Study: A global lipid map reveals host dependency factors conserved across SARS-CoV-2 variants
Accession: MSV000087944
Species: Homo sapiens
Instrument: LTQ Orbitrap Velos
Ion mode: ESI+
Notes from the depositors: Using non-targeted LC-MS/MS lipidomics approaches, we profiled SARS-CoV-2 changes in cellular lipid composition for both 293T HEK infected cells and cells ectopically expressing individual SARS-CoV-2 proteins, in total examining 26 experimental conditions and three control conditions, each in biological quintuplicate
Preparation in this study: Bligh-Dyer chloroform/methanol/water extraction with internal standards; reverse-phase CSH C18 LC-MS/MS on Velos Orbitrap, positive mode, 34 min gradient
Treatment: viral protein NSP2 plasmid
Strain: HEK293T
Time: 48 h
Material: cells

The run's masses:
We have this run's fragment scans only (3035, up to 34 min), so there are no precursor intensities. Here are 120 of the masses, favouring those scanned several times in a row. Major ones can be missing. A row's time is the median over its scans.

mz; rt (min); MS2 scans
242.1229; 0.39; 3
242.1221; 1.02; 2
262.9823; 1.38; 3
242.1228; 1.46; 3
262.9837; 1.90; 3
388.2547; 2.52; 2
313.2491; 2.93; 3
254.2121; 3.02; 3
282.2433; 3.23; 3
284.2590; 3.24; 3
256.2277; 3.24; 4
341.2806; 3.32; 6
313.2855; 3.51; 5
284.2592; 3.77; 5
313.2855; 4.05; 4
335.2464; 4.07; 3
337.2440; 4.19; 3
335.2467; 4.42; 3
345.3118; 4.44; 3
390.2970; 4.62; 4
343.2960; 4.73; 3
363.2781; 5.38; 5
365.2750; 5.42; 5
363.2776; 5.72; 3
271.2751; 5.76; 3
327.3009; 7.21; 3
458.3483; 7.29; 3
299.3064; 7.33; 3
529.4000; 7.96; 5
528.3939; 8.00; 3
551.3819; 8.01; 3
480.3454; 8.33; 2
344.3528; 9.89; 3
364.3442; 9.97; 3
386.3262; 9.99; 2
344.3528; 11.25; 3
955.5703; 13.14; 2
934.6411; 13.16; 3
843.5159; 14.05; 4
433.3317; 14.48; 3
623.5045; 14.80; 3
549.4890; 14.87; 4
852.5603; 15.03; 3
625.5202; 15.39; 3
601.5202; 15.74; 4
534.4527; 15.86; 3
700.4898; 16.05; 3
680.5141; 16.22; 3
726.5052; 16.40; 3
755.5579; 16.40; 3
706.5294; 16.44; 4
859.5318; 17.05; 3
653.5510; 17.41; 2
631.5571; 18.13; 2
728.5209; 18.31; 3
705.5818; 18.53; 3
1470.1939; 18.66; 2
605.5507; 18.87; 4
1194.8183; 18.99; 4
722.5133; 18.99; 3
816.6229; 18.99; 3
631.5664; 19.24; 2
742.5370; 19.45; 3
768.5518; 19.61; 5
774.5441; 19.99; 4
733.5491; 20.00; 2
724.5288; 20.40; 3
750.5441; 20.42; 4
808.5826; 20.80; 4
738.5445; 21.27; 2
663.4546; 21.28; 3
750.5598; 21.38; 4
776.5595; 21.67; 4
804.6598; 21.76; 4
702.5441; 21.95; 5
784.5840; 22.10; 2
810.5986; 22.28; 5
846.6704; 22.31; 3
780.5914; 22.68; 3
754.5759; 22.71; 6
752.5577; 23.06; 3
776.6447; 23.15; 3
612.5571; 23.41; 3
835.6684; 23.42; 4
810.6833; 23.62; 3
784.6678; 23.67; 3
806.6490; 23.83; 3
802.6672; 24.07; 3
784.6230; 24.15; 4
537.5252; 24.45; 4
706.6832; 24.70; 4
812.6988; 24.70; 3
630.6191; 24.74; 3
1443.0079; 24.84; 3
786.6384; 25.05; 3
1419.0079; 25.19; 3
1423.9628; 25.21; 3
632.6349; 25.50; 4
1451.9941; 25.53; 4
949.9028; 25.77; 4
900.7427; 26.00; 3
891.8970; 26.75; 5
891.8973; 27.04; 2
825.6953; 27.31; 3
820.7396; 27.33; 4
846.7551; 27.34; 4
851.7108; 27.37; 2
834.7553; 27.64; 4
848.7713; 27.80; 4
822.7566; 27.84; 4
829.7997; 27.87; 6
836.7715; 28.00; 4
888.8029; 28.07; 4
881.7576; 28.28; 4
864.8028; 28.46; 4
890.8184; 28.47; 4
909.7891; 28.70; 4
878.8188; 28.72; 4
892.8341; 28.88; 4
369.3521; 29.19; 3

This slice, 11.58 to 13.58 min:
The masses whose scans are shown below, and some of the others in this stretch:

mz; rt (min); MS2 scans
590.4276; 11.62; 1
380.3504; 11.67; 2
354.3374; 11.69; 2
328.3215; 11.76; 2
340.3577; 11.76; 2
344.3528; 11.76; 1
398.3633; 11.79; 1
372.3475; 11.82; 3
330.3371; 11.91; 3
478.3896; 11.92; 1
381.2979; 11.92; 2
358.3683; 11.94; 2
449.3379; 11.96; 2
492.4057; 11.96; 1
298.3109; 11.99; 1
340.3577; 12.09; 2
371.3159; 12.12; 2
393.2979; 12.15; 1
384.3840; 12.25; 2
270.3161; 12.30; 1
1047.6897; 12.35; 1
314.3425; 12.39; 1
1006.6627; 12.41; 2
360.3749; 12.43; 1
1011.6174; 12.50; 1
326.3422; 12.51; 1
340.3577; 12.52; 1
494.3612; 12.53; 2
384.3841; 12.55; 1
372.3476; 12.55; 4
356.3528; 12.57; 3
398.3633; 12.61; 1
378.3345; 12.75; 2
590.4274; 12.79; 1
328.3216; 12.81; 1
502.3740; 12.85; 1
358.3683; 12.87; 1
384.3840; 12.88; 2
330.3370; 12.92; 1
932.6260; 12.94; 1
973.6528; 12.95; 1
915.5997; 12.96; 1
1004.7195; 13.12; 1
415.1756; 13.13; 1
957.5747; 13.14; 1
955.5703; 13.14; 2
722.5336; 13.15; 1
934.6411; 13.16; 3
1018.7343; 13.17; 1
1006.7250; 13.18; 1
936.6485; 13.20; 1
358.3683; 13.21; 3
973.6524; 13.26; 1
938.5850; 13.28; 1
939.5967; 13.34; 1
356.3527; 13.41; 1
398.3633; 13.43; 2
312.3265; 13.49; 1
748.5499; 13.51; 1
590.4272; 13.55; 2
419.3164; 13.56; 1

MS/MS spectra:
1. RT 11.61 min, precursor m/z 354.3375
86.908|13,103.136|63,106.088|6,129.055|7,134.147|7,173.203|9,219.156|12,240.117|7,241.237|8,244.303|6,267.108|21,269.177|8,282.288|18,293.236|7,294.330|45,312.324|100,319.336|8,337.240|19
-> Ion formula probably C22H44NO2+. This scan alone may not settle the call. Much of the strong signal is not assigned to this ion.

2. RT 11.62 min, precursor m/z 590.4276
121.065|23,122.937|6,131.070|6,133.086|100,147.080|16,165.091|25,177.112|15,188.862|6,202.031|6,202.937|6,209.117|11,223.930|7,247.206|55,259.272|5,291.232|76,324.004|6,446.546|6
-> Tentatively CCCCCCCCCc1ccc(OCCOCCOCCOCCOCCOCCOCCOCCO)cc1 or a related isomer (C31H56O9, [M+NH4]+). (p = 0.52).
Peak assignments:
121.065 C8H9O+
131.070 C6H11O3+
147.080 C10H11O+
165.091 C10H13O2+
209.117 C12H17O3+
247.206 C17H27O+
291.232 C19H31O2+
Structure candidates for C31H56O9 [M+NH4]+, most likely first:
0.34 CCCCCCCCCc1ccc(OCCOCCOCCOCCOCCOCCOCCOCCO)cc1
0.04 CCC(C)CCC(CC)c1ccc(OCCOCCOCCOCCOCCOCCOCCOCCO)cc1
0.04 CCCCCCC(C)(C)c1ccc(OCCOCCOCCOCCOCCOCCOCCOCCO)cc1
0.03 CCCCC(CCCC)c1ccc(OCCOCCOCCOCCOCCOCCOCCOCCO)cc1
0.55 none of these

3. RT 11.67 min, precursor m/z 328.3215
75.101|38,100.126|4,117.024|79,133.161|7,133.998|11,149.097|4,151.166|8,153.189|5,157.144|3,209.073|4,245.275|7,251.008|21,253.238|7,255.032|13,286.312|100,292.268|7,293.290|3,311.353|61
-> Ion formula C20H42NO2+; adduct and structure open. Much of the strong signal is not assigned to this ion.

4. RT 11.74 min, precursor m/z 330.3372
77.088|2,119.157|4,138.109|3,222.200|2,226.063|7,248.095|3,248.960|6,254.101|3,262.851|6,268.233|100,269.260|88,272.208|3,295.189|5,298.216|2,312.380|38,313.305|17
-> Ion formula probably C20H44NO2+. Much of the strong signal is not assigned to this ion.

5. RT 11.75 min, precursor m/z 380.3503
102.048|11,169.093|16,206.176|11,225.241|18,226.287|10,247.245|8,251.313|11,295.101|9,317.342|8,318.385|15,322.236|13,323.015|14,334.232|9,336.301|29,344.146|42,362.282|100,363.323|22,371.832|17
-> Ion formula probably C22H47NNaO2+. This ion alone may not settle the call. Much of the strong signal is not assigned to this ion.

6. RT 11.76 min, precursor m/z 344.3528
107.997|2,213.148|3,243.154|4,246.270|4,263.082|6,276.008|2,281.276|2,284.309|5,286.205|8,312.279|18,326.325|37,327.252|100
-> Ion formula probably C21H46NO2+. This scan alone may not settle the call. Much of the strong signal is not assigned to this ion.

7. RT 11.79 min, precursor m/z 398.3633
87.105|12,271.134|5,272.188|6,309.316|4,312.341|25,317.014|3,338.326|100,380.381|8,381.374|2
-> Ion formula C24H48NO3+; adduct and structure open. This scan alone may not settle the call. Much of the strong signal is not assigned to this ion.

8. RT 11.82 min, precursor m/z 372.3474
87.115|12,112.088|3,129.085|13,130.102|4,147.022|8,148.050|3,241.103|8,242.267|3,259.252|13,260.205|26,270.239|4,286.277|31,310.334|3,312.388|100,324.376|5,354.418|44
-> Ion formula C22H46NO3+; adduct and structure open. This scan alone may not settle the call. Much of the strong signal is not assigned to this ion.

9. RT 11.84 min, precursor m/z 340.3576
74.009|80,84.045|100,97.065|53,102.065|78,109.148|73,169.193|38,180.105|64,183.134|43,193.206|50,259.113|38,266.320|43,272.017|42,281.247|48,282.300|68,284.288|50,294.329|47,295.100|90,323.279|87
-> Ion formula probably C22H46NO+. This scan alone may not settle the call. Much of the strong signal is not assigned to this ion.

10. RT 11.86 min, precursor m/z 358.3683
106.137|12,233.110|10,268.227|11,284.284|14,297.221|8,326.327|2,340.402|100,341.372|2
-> Ion formula probably C22H48NO2+.

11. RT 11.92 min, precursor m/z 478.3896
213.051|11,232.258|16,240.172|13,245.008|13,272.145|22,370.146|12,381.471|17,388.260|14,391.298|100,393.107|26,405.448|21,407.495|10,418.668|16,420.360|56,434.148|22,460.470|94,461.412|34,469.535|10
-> Ion formula probably C29H52NO4+. Much of the strong signal is not assigned to this ion.

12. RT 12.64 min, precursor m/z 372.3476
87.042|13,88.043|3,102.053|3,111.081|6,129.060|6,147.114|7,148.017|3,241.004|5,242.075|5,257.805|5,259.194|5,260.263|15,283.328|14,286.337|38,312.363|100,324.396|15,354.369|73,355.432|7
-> Ion formula probably C22H46NO3+. Much of the strong signal is not assigned to this ion.

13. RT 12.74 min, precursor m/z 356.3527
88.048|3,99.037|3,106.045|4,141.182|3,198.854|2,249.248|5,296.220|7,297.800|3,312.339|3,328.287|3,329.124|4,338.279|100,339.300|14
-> Ion formula C22H46NO2+; adduct and structure open. Much of the strong signal is not assigned to this ion.

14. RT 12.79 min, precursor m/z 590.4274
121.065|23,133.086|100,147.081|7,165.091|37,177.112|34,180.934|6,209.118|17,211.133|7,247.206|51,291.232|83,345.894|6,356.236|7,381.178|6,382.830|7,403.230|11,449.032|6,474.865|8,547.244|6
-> Tentatively CCCCCCCCCc1ccc(OCCOCCOCCOCCOCCOCCOCCOCCO)cc1 or a related isomer (C31H56O9, [M+NH4]+). (p = 0.52).
Peak assignments:
121.065 C8H9O+
147.081 C10H11O+
165.091 C10H13O2+
209.118 C12H17O3+
211.133 C12H19O3+
247.206 C17H27O+
291.232 C19H31O2+
Structure candidates for C31H56O9 [M+NH4]+, most likely first:
0.33 CCCCCCCCCc1ccc(OCCOCCOCCOCCOCCOCCOCCOCCO)cc1
0.04 CCC(C)CCC(CC)c1ccc(OCCOCCOCCOCCOCCOCCOCCOCCO)cc1
0.04 CCCCCCC(C)(C)c1ccc(OCCOCCOCCOCCOCCOCCOCCOCCO)cc1
0.03 CCCCC(CCCC)c1ccc(OCCOCCOCCOCCOCCOCCOCCOCCO)cc1
0.56 none of these

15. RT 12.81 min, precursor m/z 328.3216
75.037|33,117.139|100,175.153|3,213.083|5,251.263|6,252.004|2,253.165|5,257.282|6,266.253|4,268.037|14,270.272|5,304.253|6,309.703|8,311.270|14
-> Ion formula C20H42NO2+; adduct and structure open. Much of the strong signal is not assigned to this ion.

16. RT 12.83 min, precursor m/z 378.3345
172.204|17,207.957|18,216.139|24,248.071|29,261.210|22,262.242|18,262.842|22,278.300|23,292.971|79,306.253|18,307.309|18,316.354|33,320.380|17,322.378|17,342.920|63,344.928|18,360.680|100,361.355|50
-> Ion formula C22H45NNaO2+; adduct and structure open. This ion alone may not settle the call. Much of the strong signal is not assigned to this ion.

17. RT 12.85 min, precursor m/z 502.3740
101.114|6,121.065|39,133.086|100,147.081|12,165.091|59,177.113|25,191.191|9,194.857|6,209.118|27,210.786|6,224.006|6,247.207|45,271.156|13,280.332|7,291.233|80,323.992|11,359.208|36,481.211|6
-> Tentatively CCCCCCCCCc1ccc(OCCOCCOCCOCCOCCOCCO)cc1 or a related isomer (C27H48O7, [M+NH4]+). (p = 0.51). Likely class: Benzene and substituted derivatives.
Peak assignments:
121.065 C8H9O+
147.081 C10H11O+
165.091 C10H13O2+
209.118 C12H17O3+
247.207 C17H27O+
271.156 C17H21NO2+•
359.208 C18H31O7+ loss of C9H21N
Structure candidates for C27H48O7 [M+NH4]+, most likely first:
0.37 CCCCCCCCCc1ccc(OCCOCCOCCOCCOCCOCCO)cc1
0.29 CCCCCCC(C)(C)c1ccc(OCCOCCOCCOCCOCCOCCO)cc1
0.04 CCC(C)CCC(CC)c1ccc(OCCOCCOCCOCCOCCOCCO)cc1
0.30 none of these

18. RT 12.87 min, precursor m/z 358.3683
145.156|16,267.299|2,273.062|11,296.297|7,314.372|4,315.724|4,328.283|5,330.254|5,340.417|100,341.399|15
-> Ion formula C22H48NO2+; adduct and structure open. Much of the strong signal is not assigned to this ion.

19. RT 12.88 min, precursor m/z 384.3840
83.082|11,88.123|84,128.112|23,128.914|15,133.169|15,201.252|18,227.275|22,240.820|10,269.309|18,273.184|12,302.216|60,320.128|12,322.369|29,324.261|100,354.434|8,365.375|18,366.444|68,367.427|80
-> Ion formula probably C24H50NO2+. Much of the strong signal is not assigned to this ion.

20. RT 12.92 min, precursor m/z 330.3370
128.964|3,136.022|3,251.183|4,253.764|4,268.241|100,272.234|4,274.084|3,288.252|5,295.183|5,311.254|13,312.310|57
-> Ion formula probably C20H44NO2+. Much of the strong signal is not assigned to this ion.

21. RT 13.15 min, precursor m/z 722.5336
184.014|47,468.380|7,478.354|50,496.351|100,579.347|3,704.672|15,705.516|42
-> Ion formula probably C38H77NO9P+. This scan alone may not settle the call.

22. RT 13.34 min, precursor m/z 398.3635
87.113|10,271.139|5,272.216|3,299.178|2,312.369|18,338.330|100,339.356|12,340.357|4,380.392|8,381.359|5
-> Ion formula probably C24H48NO3+. This scan alone may not settle the call. Much of the strong signal is not assigned to this ion.

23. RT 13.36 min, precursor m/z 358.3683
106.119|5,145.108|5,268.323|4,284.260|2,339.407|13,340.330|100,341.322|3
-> Ion formula probably C22H48NO2+. Much of the strong signal is not assigned to this ion.

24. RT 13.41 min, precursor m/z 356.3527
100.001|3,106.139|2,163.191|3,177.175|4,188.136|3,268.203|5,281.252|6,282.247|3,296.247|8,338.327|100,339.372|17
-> Ion formula C22H46NO2+; adduct and structure open. Much of the strong signal is not assigned to this ion.

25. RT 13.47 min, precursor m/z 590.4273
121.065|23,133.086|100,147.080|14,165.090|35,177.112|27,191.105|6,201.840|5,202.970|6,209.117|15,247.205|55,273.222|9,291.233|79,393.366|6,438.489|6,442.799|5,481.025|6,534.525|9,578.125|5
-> Tentatively CCCCCCCCCc1ccc(OCCOCCOCCOCCOCCOCCOCCOCCO)cc1 or a related isomer (C31H56O9, [M+NH4]+). (p = 0.52).
Peak assignments:
121.065 C8H9O+
147.080 C10H11O+
165.090 C10H13O2+
209.117 C12H17O3+
247.205 C17H27O+
273.222 C19H29O+
291.233 C19H31O2+
Structure candidates for C31H56O9 [M+NH4]+, most likely first:
0.34 CCCCCCCCCc1ccc(OCCOCCOCCOCCOCCOCCOCCOCCO)cc1
0.04 CCC(C)CCC(CC)c1ccc(OCCOCCOCCOCCOCCOCCOCCOCCO)cc1
0.04 CCCCCCC(C)(C)c1ccc(OCCOCCOCCOCCOCCOCCOCCOCCO)cc1
0.03 CCCCC(CCCC)c1ccc(OCCOCCOCCOCCOCCOCCOCCOCCO)cc1
0.55 none of these

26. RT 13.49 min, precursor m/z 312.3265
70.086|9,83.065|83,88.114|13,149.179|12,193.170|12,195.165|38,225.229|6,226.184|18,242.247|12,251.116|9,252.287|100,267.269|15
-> Ion formula probably C20H42NO+. Much of the strong signal is not assigned to this ion.

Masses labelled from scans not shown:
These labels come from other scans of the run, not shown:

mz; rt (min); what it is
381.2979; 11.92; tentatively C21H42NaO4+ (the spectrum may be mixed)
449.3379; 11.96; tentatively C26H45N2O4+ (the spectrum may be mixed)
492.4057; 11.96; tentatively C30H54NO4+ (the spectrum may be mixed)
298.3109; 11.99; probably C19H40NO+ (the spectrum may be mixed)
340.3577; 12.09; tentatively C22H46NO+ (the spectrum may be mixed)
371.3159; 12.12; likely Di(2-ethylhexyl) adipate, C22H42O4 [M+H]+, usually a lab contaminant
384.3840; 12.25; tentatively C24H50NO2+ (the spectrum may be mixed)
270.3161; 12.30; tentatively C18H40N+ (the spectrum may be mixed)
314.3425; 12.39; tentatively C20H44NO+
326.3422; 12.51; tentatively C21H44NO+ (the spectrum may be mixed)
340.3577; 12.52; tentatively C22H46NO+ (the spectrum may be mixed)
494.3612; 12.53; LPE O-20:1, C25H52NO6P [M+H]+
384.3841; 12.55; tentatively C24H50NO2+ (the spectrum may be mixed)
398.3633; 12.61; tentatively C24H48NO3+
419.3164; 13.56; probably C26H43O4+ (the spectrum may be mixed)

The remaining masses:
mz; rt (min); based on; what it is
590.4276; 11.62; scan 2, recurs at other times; tentatively CCCCCCCCCc1ccc(OCCOCCOCCOCCOCCOCCOCCOCCO)cc1 or an isomer, C31H56O9 [M+NH4]+, usually a lab contaminant (perhaps background, or a peak's tail)
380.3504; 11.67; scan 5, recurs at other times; tentatively C22H47NNaO2+ (the spectrum may be mixed) (perhaps background, or a peak's tail)
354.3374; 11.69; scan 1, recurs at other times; tentatively C22H44NO2+ (the spectrum may be mixed) (perhaps background, or a peak's tail)
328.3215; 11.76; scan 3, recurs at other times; probably C20H42NO2+ (the spectrum may be mixed) (perhaps background, or a peak's tail)
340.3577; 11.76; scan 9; tentatively C22H46NO+ (the spectrum may be mixed)
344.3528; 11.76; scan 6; tentatively C21H46NO2+ (the spectrum may be mixed)
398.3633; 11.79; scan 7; probably C24H48NO3+ (the spectrum may be mixed)
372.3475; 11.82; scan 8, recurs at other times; probably C22H46NO3+ (the spectrum may be mixed) (perhaps background, or a peak's tail)
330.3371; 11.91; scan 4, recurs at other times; tentatively C20H44NO2+ (the spectrum may be mixed) (perhaps background, or a peak's tail)
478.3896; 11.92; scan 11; tentatively C29H52NO4+ (the spectrum may be mixed)
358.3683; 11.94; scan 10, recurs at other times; tentatively C22H48NO2+ (perhaps background, or a peak's tail)
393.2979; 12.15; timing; probably [M+Na]+ of the molecule that gives 371.3159 (likely Di(2-ethylhexyl) adipate), usually a lab contaminant
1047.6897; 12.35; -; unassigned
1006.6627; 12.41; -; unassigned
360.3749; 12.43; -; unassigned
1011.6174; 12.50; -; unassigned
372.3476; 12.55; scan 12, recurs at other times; tentatively C22H46NO3+ (the spectrum may be mixed) (perhaps background, or a peak's tail)
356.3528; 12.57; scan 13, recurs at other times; probably C22H46NO2+ (the spectrum may be mixed) (perhaps background, or a peak's tail)
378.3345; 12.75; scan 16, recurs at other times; probably C22H45NNaO2+ (the spectrum may be mixed) (perhaps background, or a peak's tail)
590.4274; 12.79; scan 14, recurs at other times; tentatively CCCCCCCCCc1ccc(OCCOCCOCCOCCOCCOCCOCCOCCO)cc1 or an isomer, C31H56O9 [M+NH4]+, usually a lab contaminant (perhaps background, or a peak's tail)
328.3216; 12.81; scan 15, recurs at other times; probably C20H42NO2+ (the spectrum may be mixed) (perhaps background, or a peak's tail)
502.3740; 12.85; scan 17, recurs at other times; tentatively CCCCCCCCCc1ccc(OCCOCCOCCOCCOCCOCCO)cc1 or an isomer, C27H48O7 [M+NH4]+, usually a lab contaminant (perhaps background, or a peak's tail)
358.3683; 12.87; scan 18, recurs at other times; probably C22H48NO2+ (the spectrum may be mixed) (perhaps background, or a peak's tail)
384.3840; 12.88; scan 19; tentatively C24H50NO2+ (the spectrum may be mixed)
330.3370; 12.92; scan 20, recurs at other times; tentatively C20H44NO2+ (the spectrum may be mixed) (perhaps background, or a peak's tail)
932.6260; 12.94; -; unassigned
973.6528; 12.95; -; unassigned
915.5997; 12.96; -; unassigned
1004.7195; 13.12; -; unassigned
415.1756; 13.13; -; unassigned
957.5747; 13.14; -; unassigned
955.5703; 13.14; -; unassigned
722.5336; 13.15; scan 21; tentatively C38H77NO9P+
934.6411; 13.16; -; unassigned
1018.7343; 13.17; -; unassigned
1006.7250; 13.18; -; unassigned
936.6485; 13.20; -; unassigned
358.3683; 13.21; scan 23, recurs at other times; tentatively C22H48NO2+ (the spectrum may be mixed) (perhaps background, or a peak's tail)
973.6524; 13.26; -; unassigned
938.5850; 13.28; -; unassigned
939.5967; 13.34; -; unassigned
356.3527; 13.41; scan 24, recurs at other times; probably C22H46NO2+ (the spectrum may be mixed) (perhaps background, or a peak's tail)
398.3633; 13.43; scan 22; tentatively C24H48NO3+ (the spectrum may be mixed)
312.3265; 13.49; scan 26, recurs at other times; tentatively C20H42NO+ (the spectrum may be mixed) (perhaps background, or a peak's tail)
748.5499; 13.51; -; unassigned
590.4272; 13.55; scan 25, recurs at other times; tentatively CCCCCCCCCc1ccc(OCCOCCOCCOCCOCCOCCOCCOCCO)cc1 or an isomer, C31H56O9 [M+NH4]+, usually a lab contaminant (perhaps background, or a peak's tail)

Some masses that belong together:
- At 12.12 min, 2 masses probably come from one molecule, likely Di(2-ethylhexyl) adipate (C22H42O4), usually a lab contaminant: 371.3159 [M+H]+ and 393.2979 [M+Na]+.